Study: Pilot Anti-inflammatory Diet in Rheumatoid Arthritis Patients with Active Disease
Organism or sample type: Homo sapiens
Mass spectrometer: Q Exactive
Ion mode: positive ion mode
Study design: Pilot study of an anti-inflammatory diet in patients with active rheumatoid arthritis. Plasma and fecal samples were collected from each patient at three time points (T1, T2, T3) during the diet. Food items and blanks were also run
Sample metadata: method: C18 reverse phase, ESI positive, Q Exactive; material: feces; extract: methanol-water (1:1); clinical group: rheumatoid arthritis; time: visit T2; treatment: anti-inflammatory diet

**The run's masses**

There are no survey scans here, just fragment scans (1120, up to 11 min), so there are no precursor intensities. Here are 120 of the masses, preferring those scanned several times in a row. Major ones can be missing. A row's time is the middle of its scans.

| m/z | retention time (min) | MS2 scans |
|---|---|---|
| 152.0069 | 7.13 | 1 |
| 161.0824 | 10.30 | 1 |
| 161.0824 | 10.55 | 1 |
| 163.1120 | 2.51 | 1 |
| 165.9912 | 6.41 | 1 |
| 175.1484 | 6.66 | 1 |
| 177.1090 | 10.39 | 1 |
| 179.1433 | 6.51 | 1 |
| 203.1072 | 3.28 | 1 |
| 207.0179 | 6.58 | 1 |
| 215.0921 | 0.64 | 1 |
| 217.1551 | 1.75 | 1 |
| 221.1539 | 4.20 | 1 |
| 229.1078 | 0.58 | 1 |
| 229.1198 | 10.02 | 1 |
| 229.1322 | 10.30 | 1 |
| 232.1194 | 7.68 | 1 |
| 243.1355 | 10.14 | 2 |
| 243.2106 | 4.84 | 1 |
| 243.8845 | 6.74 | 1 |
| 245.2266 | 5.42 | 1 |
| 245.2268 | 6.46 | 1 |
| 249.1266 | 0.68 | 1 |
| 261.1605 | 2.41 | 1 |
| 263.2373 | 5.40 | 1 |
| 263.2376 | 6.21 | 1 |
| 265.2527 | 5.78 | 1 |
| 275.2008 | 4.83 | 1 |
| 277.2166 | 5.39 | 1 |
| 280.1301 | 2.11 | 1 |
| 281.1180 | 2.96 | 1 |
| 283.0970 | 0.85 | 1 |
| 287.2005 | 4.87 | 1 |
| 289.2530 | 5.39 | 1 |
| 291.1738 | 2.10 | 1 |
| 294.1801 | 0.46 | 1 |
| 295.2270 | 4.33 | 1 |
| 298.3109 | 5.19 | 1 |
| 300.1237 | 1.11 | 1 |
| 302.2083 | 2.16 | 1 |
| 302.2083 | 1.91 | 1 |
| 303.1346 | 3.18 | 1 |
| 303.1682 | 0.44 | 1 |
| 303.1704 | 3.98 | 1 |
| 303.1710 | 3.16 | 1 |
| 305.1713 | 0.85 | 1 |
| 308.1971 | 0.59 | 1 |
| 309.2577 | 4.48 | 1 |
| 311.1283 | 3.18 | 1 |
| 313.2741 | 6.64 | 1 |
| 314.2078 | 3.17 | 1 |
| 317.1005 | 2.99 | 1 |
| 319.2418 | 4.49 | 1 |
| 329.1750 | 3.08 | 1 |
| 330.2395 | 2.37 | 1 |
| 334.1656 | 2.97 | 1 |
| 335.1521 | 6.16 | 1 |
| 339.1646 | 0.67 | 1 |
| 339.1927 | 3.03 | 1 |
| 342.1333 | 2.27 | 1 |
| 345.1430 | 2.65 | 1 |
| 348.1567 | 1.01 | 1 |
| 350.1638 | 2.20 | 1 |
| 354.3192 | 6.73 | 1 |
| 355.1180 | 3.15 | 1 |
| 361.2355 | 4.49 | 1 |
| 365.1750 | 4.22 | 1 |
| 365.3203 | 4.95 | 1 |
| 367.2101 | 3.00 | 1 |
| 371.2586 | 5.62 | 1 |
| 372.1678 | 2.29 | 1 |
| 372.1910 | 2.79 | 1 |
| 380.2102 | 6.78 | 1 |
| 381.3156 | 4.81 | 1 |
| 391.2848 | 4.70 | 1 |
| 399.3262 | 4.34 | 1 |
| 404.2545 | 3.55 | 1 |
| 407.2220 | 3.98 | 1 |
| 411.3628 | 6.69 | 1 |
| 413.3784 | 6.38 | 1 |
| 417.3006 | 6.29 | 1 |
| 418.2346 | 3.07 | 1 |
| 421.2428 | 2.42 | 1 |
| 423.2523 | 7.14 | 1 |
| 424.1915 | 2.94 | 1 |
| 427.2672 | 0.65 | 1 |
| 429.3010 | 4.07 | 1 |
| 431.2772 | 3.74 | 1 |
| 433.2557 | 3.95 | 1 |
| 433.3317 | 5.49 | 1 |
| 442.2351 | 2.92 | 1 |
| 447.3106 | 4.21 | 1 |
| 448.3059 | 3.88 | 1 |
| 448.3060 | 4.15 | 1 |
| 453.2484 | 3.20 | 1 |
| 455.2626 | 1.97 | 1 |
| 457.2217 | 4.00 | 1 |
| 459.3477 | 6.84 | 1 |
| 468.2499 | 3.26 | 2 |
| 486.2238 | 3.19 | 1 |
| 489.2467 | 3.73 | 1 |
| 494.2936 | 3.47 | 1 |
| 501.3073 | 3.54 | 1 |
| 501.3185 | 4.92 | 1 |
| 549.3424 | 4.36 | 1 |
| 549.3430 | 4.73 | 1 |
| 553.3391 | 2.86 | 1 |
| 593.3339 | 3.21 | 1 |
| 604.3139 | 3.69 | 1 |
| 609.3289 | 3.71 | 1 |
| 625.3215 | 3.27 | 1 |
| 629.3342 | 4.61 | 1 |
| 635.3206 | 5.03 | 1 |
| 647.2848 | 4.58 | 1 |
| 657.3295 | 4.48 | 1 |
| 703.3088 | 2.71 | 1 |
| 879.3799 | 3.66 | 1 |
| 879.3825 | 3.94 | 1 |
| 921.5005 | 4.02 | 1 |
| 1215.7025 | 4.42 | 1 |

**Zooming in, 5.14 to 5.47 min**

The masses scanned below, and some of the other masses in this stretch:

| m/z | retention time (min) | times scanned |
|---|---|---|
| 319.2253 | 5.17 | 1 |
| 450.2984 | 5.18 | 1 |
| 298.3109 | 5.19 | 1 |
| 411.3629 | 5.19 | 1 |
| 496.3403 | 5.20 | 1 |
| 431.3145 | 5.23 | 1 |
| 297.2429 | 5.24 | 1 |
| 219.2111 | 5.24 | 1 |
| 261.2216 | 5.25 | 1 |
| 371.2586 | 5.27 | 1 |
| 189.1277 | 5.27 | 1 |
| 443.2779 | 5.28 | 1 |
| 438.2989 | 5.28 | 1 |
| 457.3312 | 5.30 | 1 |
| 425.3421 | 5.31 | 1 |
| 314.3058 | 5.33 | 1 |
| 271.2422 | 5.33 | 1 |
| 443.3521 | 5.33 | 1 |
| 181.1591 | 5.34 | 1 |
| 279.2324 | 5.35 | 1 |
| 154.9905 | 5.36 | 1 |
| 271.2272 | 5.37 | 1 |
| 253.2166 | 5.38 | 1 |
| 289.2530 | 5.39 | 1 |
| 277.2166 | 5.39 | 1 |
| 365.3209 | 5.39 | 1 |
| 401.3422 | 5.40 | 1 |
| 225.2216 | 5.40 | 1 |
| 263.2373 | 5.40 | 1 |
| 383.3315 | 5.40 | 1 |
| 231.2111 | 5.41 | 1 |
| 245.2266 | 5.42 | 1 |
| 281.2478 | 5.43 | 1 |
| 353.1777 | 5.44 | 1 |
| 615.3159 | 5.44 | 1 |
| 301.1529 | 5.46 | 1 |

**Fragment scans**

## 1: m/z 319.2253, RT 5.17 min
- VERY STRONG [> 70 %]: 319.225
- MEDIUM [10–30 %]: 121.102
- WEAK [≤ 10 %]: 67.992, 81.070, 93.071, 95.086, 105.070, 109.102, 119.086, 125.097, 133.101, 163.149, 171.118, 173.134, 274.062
Ion formula C18H32NaO3+; adduct and structure open. Another ion of the same compound would help confirm this.
Peak assignments: 81.070 C6H9+; 93.071 C7H9+; 95.086 C7H11+; 105.070 C8H9+; 109.102 C8H13+; 119.086 C9H11+; 121.102 C9H13+; 125.097 C8H13O+; 133.101 C10H13+; 163.149 C12H19+; 171.118 C13H15+; 319.225 precursor

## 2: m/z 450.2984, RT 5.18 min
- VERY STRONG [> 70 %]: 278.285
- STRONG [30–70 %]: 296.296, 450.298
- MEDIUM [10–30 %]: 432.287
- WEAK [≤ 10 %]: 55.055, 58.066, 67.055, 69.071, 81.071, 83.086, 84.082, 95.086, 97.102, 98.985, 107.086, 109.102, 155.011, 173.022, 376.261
Level 3: related to LPE O-18:2, with -CH2 (-14.0157 Da). That gives C22H44NO6P ([M+H]+). Probably one CH2 fewer (demethylated form or lower homolog); the site is not known. The scaffold is a hypothesis.
Peak assignments: 67.055 C5H7+; 69.071 C5H9+; 81.071 C6H9+; 83.086 C6H11+; 84.082 C5H10N+; 95.086 C7H11+; 97.102 C7H13+; 98.985 H4O4P+; 107.086 C8H11+; 109.102 C8H13+; 155.011 C3H8O5P+; 278.285 C19H36N+; 296.296 C19H38NO+; 376.261 C19H39NO4P+; 432.287 C22H43NO5P+; 450.298 precursor

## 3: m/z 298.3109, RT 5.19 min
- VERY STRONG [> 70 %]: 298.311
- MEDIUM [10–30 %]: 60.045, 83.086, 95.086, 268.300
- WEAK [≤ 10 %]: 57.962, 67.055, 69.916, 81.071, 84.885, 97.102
Ion formula C19H40NO+; adduct and structure open.
Peak assignments: 60.045 C2H6NO+; 67.055 C5H7+; 81.071 C6H9+; 83.086 C6H11+; 95.086 C7H11+; 97.102 C7H13+; 268.300 C18H38N+; 298.311 precursor

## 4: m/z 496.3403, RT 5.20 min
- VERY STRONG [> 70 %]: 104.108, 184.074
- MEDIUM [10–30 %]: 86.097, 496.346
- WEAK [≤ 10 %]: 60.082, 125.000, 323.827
Level 3: LPC 16:0 | C24H50NO7P | [M+H]+.
Peak assignments: 60.082 C3H10N+; 86.097 C5H12N+; 104.108 C5H14NO+; 125.000 C2H6O4P+; 184.074 C5H15NO4P+; 496.346 precursor

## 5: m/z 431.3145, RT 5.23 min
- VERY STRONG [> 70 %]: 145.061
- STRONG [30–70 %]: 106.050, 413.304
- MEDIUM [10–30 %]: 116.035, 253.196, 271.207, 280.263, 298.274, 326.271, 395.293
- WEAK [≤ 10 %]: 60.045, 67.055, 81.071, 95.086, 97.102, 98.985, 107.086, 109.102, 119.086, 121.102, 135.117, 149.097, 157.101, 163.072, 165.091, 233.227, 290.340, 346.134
Ion C22H43N2O6+, likely [M+H]+ of C22H42N2O6; structure open. Class: Carboxylic acids and derivatives.
Peak assignments: 60.045 C2H6NO+; 81.071 C6H9+; 95.086 C7H11+; 97.102 C7H13+; 106.050 C3H8NO3+; 107.086 C8H11+; 109.102 C8H13+; 116.035 C4H6NO3+; 119.086 C9H11+; 121.102 C9H13+; 135.117 C10H15+; 145.061 C5H9N2O3+; 157.101 C12H13+; 165.091 C10H13O2+; 233.227 C17H29+; 253.196 C19H25+; 271.207 C19H27O+; 280.263 C18H34NO+; 298.274 C18H36NO2+; 395.293 C22H39N2O4+; 413.304 C22H41N2O5+

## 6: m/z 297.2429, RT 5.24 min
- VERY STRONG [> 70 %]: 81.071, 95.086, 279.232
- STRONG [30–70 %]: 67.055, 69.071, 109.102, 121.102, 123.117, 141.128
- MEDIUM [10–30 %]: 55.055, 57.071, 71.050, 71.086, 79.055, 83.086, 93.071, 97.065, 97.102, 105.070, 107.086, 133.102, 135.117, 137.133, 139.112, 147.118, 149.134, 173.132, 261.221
Ion formula C18H33O3+; adduct and structure open.
Peak assignments: 55.055 C4H7+; 57.071 C4H9+; 67.055 C5H7+; 69.071 C5H9+; 71.050 C4H7O+; 71.086 C5H11+; 79.055 C6H7+; 81.071 C6H9+; 83.086 C6H11+; 93.071 C7H9+; 95.086 C7H11+; 97.065 C6H9O+; 97.102 C7H13+; 105.070 C8H9+; 107.086 C8H11+; 109.102 C8H13+; 121.102 C9H13+; 123.117 C9H15+; 133.102 C10H13+; 135.117 C10H15+; 137.133 C10H17+; 139.112 C9H15O+; 141.128 C9H17O+; 147.118 C11H15+; 149.134 C11H17+; 261.221 C18H29O+; 279.232 C18H31O2+

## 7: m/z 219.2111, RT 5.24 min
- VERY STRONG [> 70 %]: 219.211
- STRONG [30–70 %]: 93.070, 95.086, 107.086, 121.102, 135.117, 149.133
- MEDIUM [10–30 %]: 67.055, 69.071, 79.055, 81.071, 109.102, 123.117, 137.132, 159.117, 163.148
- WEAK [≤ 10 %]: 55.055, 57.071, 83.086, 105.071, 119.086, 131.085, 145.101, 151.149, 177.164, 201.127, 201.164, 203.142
Ion formula C16H27+; adduct and structure open.
Peak assignments: 55.055 C4H7+; 57.071 C4H9+; 67.055 C5H7+; 69.071 C5H9+; 79.055 C6H7+; 81.071 C6H9+; 83.086 C6H11+; 93.070 C7H9+; 95.086 C7H11+; 105.071 C8H9+; 107.086 C8H11+; 109.102 C8H13+; 119.086 C9H11+; 121.102 C9H13+; 123.117 C9H15+; 135.117 C10H15+; 137.132 C10H17+; 149.133 C11H17+; 151.149 C11H19+; 163.148 C12H19+; 177.164 C13H21+; 219.211 precursor

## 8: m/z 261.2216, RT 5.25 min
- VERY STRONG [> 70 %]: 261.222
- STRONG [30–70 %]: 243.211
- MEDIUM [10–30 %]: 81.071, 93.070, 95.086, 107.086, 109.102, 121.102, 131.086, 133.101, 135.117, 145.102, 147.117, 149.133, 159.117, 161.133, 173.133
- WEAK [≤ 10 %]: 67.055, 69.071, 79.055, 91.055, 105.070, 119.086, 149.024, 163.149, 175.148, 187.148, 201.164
Ion formula C18H29O+; adduct and structure open. Class: Fatty Acyls.
Peak assignments: 67.055 C5H7+; 69.071 C5H9+; 79.055 C6H7+; 81.071 C6H9+; 91.055 C7H7+; 93.070 C7H9+; 95.086 C7H11+; 105.070 C8H9+; 107.086 C8H11+; 109.102 C8H13+; 119.086 C9H11+; 121.102 C9H13+; 131.086 C10H11+; 133.101 C10H13+; 135.117 C10H15+; 145.102 C11H13+; 147.117 C11H15+; 149.133 C11H17+; 159.117 C12H15+; 161.133 C12H17+; 163.149 C12H19+; 173.133 C13H17+; 175.148 C13H19+; 187.148 C14H19+; 201.164 C15H21+; 243.211 C18H27+; 261.222 precursor

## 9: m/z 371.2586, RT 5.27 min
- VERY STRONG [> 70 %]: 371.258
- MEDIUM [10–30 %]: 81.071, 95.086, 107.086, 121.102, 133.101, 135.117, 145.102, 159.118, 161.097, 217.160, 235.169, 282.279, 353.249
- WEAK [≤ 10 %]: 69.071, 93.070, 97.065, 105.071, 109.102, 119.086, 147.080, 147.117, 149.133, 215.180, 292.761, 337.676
Ion formula C24H35O3+; adduct and structure open. Class: Steroids and steroid derivatives.
Peak assignments: 69.071 C5H9+; 81.071 C6H9+; 93.070 C7H9+; 95.086 C7H11+; 97.065 C6H9O+; 105.071 C8H9+; 107.086 C8H11+; 109.102 C8H13+; 119.086 C9H11+; 121.102 C9H13+; 133.101 C10H13+; 135.117 C10H15+; 145.102 C11H13+; 147.117 C11H15+; 149.133 C11H17+; 159.118 C12H15+; 161.097 C11H13O+; 215.180 C16H23+; 217.160 C15H21O+; 235.169 C15H23O2+; 353.249 C24H33O2+; 371.258 precursor
Chance of each structure: 3,6-Diketocholanic acid, CC(CCC(=O)O)C1CCC2C3CC(=O)C4CC(=O)CCC4(C)C3CCC12C as [M+H-H2O]+, p=0.05; CC(CCC(=O)O)C1CCC2C3=CC=C4CC(=O)CCC4(C)C3CCC21C as [M+H]+, p=0.05; 7alpha-hydroxy-3-oxochol-4-en-24-oate, CC(CCC(=O)O)C1CCC2C3C(O)CC4=CC(=O)CCC4(C)C3CCC12C as [M+H-H2O]+, p=0.05; other, p=0.85

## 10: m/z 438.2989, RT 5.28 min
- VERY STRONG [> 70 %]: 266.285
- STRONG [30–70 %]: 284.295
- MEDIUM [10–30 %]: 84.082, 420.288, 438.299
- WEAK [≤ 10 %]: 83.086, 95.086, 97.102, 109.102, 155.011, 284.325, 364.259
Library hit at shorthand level: LPE O-16:1 | C21H44NO6P | [M+H]+. (ether lysophosphatidylethanolamine).
Peak assignments: 83.086 C6H11+; 84.082 C5H10N+; 95.086 C7H11+; 97.102 C7H13+; 155.011 C3H8O5P+; 266.285 C18H36N+; 284.295 C18H38NO+; 420.288 C21H43NO5P+; 438.299 precursor

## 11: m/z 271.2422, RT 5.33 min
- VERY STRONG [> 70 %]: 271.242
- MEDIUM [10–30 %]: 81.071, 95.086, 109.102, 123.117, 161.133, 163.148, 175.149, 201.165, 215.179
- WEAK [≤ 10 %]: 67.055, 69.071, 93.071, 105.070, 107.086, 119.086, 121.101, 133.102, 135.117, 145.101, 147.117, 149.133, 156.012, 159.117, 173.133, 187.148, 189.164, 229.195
Ion formula C20H31+; adduct and structure open.
Peak assignments: 67.055 C5H7+; 69.071 C5H9+; 81.071 C6H9+; 93.071 C7H9+; 95.086 C7H11+; 105.070 C8H9+; 107.086 C8H11+; 109.102 C8H13+; 119.086 C9H11+; 121.101 C9H13+; 123.117 C9H15+; 133.102 C10H13+; 135.117 C10H15+; 145.101 C11H13+; 147.117 C11H15+; 149.133 C11H17+; 159.117 C12H15+; 161.133 C12H17+; 163.148 C12H19+; 173.133 C13H17+; 175.149 C13H19+; 187.148 C14H19+; 189.164 C14H21+; 201.165 C15H21+; 215.179 C16H23+; 229.195 C17H25+; 271.242 precursor

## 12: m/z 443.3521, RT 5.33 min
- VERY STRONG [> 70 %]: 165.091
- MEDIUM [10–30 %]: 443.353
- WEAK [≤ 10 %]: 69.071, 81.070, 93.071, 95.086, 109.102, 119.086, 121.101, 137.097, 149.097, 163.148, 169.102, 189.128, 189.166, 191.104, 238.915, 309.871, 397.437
Ion formula C29H47O3+; adduct and structure open. Class: Prenol lipids.
Peak assignments: 81.070 C6H9+; 95.086 C7H11+; 109.102 C8H13+; 119.086 C9H11+; 121.101 C9H13+; 149.097 C10H13O+; 165.091 C10H13O2+; 443.353 precursor
Chance of each structure: 13'-carboxy-alpha-tocopherol, Cc1c(C)c2c(c(C)c1O)CCC(C)(CCCC(C)CCCC(C)CCCC(C)C(=O)O)O2 as [M+H-H2O]+, p=0.09; CC(C)=CCCC(C)=CCCC(C)=CCCC(C)(O)CCc1c(C)c(C)c(O)c(O)c1C as [M+H]+, p=0.06; CC(C)=CCCC(C)=CCCC(C)=CCCC(C)(O)CCc1c(C)c(O)c(C)c(C)c1O as [M+H]+, p=0.06; CC(C)=CCCC(C)=CCCC(C)=CCCC(C)(O)CCc1c(C)c(C)c(C)c(O)c1O as [M+H]+, p=0.05; other, p=0.74

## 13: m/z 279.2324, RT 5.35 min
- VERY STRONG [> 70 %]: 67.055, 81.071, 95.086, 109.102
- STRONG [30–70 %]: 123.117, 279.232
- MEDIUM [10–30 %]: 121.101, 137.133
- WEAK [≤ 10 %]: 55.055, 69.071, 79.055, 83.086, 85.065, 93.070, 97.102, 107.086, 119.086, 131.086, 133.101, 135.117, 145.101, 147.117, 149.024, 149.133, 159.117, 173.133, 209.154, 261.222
Ion formula C18H31O2+; adduct and structure open. Class: Fatty Acyls.
Peak assignments: 55.055 C4H7+; 67.055 C5H7+; 69.071 C5H9+; 79.055 C6H7+; 81.071 C6H9+; 83.086 C6H11+; 85.065 C5H9O+; 93.070 C7H9+; 95.086 C7H11+; 97.102 C7H13+; 107.086 C8H11+; 109.102 C8H13+; 119.086 C9H11+; 121.101 C9H13+; 123.117 C9H15+; 131.086 C10H11+; 133.101 C10H13+; 135.117 C10H15+; 137.133 C10H17+; 145.101 C11H13+; 147.117 C11H15+; 149.133 C11H17+; 209.154 C13H21O2+; 261.222 C18H29O+; 279.232 precursor

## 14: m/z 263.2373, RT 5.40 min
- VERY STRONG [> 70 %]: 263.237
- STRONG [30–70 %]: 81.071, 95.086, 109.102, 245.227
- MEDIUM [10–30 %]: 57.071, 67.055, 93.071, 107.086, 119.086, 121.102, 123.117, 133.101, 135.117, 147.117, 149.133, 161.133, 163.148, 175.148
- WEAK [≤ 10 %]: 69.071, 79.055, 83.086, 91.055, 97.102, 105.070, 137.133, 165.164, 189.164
Ion formula C18H31O+; adduct and structure open. Class: Fatty Acyls.
Peak assignments: 57.071 C4H9+; 67.055 C5H7+; 69.071 C5H9+; 79.055 C6H7+; 81.071 C6H9+; 83.086 C6H11+; 91.055 C7H7+; 93.071 C7H9+; 95.086 C7H11+; 97.102 C7H13+; 105.070 C8H9+; 107.086 C8H11+; 109.102 C8H13+; 119.086 C9H11+; 121.102 C9H13+; 123.117 C9H15+; 133.101 C10H13+; 135.117 C10H15+; 137.133 C10H17+; 147.117 C11H15+; 149.133 C11H17+; 161.133 C12H17+; 163.148 C12H19+; 165.164 C12H21+; 175.148 C13H19+; 189.164 C14H21+; 245.227 C18H29+; 263.237 precursor

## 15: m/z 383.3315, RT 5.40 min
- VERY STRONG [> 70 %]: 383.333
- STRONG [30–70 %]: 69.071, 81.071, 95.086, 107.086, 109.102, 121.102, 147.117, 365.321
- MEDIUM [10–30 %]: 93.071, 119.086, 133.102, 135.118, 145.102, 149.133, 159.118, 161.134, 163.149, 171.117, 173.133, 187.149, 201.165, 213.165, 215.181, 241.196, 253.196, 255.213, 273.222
Ion formula C27H43O+; adduct and structure open. Class: Steroids and steroid derivatives.
Peak assignments: 69.071 C5H9+; 81.071 C6H9+; 93.071 C7H9+; 95.086 C7H11+; 107.086 C8H11+; 109.102 C8H13+; 119.086 C9H11+; 121.102 C9H13+; 133.102 C10H13+; 135.118 C10H15+; 145.102 C11H13+; 147.117 C11H15+; 149.133 C11H17+; 159.118 C12H15+; 161.134 C12H17+; 163.149 C12H19+; 171.117 C13H15+; 173.133 C13H17+; 187.149 C14H19+; 201.165 C15H21+; 213.165 C16H21+; 215.181 C16H23+; 241.196 C18H25+; 253.196 C19H25+; 273.222 C19H29O+; 365.321 C27H41+; 383.333 precursor

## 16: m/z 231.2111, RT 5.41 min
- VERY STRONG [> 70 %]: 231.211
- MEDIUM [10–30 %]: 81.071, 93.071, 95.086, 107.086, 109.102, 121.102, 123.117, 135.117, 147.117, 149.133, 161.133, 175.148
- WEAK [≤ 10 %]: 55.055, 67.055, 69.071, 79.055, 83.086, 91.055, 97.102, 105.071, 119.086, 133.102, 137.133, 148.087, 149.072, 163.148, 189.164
Ion formula C17H27+; adduct and structure open.
Peak assignments: 55.055 C4H7+; 67.055 C5H7+; 69.071 C5H9+; 79.055 C6H7+; 81.071 C6H9+; 83.086 C6H11+; 91.055 C7H7+; 93.071 C7H9+; 95.086 C7H11+; 97.102 C7H13+; 105.071 C8H9+; 107.086 C8H11+; 109.102 C8H13+; 119.086 C9H11+; 121.102 C9H13+; 123.117 C9H15+; 133.102 C10H13+; 135.117 C10H15+; 137.133 C10H17+; 147.117 C11H15+; 149.133 C11H17+; 161.133 C12H17+; 163.148 C12H19+; 175.148 C13H19+; 189.164 C14H21+; 231.211 precursor

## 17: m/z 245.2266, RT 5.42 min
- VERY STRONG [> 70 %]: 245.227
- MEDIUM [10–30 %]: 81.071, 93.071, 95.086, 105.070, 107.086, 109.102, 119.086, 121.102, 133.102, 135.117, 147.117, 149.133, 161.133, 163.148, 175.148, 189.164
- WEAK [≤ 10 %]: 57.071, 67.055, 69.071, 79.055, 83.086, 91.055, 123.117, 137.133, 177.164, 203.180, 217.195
Ion formula C18H29+; adduct and structure open.
Peak assignments: 57.071 C4H9+; 67.055 C5H7+; 69.071 C5H9+; 79.055 C6H7+; 81.071 C6H9+; 83.086 C6H11+; 91.055 C7H7+; 93.071 C7H9+; 95.086 C7H11+; 105.070 C8H9+; 107.086 C8H11+; 109.102 C8H13+; 119.086 C9H11+; 121.102 C9H13+; 123.117 C9H15+; 133.102 C10H13+; 135.117 C10H15+; 137.133 C10H17+; 147.117 C11H15+; 149.133 C11H17+; 161.133 C12H17+; 163.148 C12H19+; 175.148 C13H19+; 177.164 C13H21+; 189.164 C14H21+; 203.180 C15H23+; 217.195 C16H25+; 245.227 precursor

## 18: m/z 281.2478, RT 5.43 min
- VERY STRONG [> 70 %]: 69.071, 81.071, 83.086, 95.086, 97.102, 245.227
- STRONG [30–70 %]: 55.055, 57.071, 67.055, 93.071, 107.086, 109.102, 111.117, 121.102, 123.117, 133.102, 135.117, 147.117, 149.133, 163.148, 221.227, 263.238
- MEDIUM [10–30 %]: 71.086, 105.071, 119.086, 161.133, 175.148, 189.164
Ion formula C18H33O2+; adduct and structure open. Class: Fatty Acyls.
Peak assignments: 55.055 C4H7+; 57.071 C4H9+; 67.055 C5H7+; 69.071 C5H9+; 71.086 C5H11+; 81.071 C6H9+; 83.086 C6H11+; 93.071 C7H9+; 95.086 C7H11+; 97.102 C7H13+; 105.071 C8H9+; 107.086 C8H11+; 109.102 C8H13+; 111.117 C8H15+; 119.086 C9H11+; 121.102 C9H13+; 123.117 C9H15+; 133.102 C10H13+; 135.117 C10H15+; 147.117 C11H15+; 149.133 C11H17+; 163.148 C12H19+; 221.227 C16H29+; 245.227 C18H29+; 263.238 C18H31O+

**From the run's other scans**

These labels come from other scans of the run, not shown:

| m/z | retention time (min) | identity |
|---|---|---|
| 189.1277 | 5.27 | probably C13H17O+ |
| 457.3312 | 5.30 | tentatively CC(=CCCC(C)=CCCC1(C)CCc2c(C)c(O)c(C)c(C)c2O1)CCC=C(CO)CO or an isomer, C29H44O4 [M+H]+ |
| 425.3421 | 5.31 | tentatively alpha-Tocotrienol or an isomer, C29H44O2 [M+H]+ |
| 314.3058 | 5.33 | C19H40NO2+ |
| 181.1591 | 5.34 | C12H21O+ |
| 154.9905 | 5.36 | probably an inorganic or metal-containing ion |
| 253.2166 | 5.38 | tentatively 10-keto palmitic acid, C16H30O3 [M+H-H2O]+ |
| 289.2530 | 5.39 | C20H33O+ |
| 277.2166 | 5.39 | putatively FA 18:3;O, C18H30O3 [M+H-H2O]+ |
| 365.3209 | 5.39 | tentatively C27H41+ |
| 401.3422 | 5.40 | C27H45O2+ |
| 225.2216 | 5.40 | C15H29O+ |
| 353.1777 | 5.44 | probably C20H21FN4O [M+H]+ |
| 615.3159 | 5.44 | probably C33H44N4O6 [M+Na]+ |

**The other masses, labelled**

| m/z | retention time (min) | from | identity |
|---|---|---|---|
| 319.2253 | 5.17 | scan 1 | probably C18H32NaO3+ |
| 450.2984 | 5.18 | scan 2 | probably C22H44NO6P [M+H]+ |
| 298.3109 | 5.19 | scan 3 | C19H40NO+ |
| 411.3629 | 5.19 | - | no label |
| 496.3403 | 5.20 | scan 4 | LPC 16:0, C24H50NO7P [M+H]+ |
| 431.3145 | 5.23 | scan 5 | probably C22H42N2O6 [M+H]+ |
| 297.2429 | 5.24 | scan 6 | C18H33O3+ |
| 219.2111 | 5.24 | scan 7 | C16H27+ |
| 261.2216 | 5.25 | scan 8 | C18H29O+ |
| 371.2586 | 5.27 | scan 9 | C24H35O3+ |
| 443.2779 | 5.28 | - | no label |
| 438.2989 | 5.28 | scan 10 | putatively LPE O-16:1, C21H44NO6P [M+H]+ |
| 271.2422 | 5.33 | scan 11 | C20H31+ |
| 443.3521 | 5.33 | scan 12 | C29H47O3+ |
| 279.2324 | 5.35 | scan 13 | C18H31O2+ |
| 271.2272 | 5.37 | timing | probably [M+H]+ of the molecule that gives 253.2166 (tentatively 10-keto palmitic acid) |
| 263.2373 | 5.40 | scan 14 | C18H31O+ |
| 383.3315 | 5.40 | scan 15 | C27H43O+ |
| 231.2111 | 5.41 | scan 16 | C17H27+ |
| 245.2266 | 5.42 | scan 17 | C18H29+ |
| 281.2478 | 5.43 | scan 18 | C18H33O2+ |
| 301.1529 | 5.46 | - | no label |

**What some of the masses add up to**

- At 5.38 min, 2 masses probably come from one molecule, tentatively 10-keto palmitic acid (C16H30O3): 253.2166 [M+H-H2O]+ and 271.2272 [M+H]+.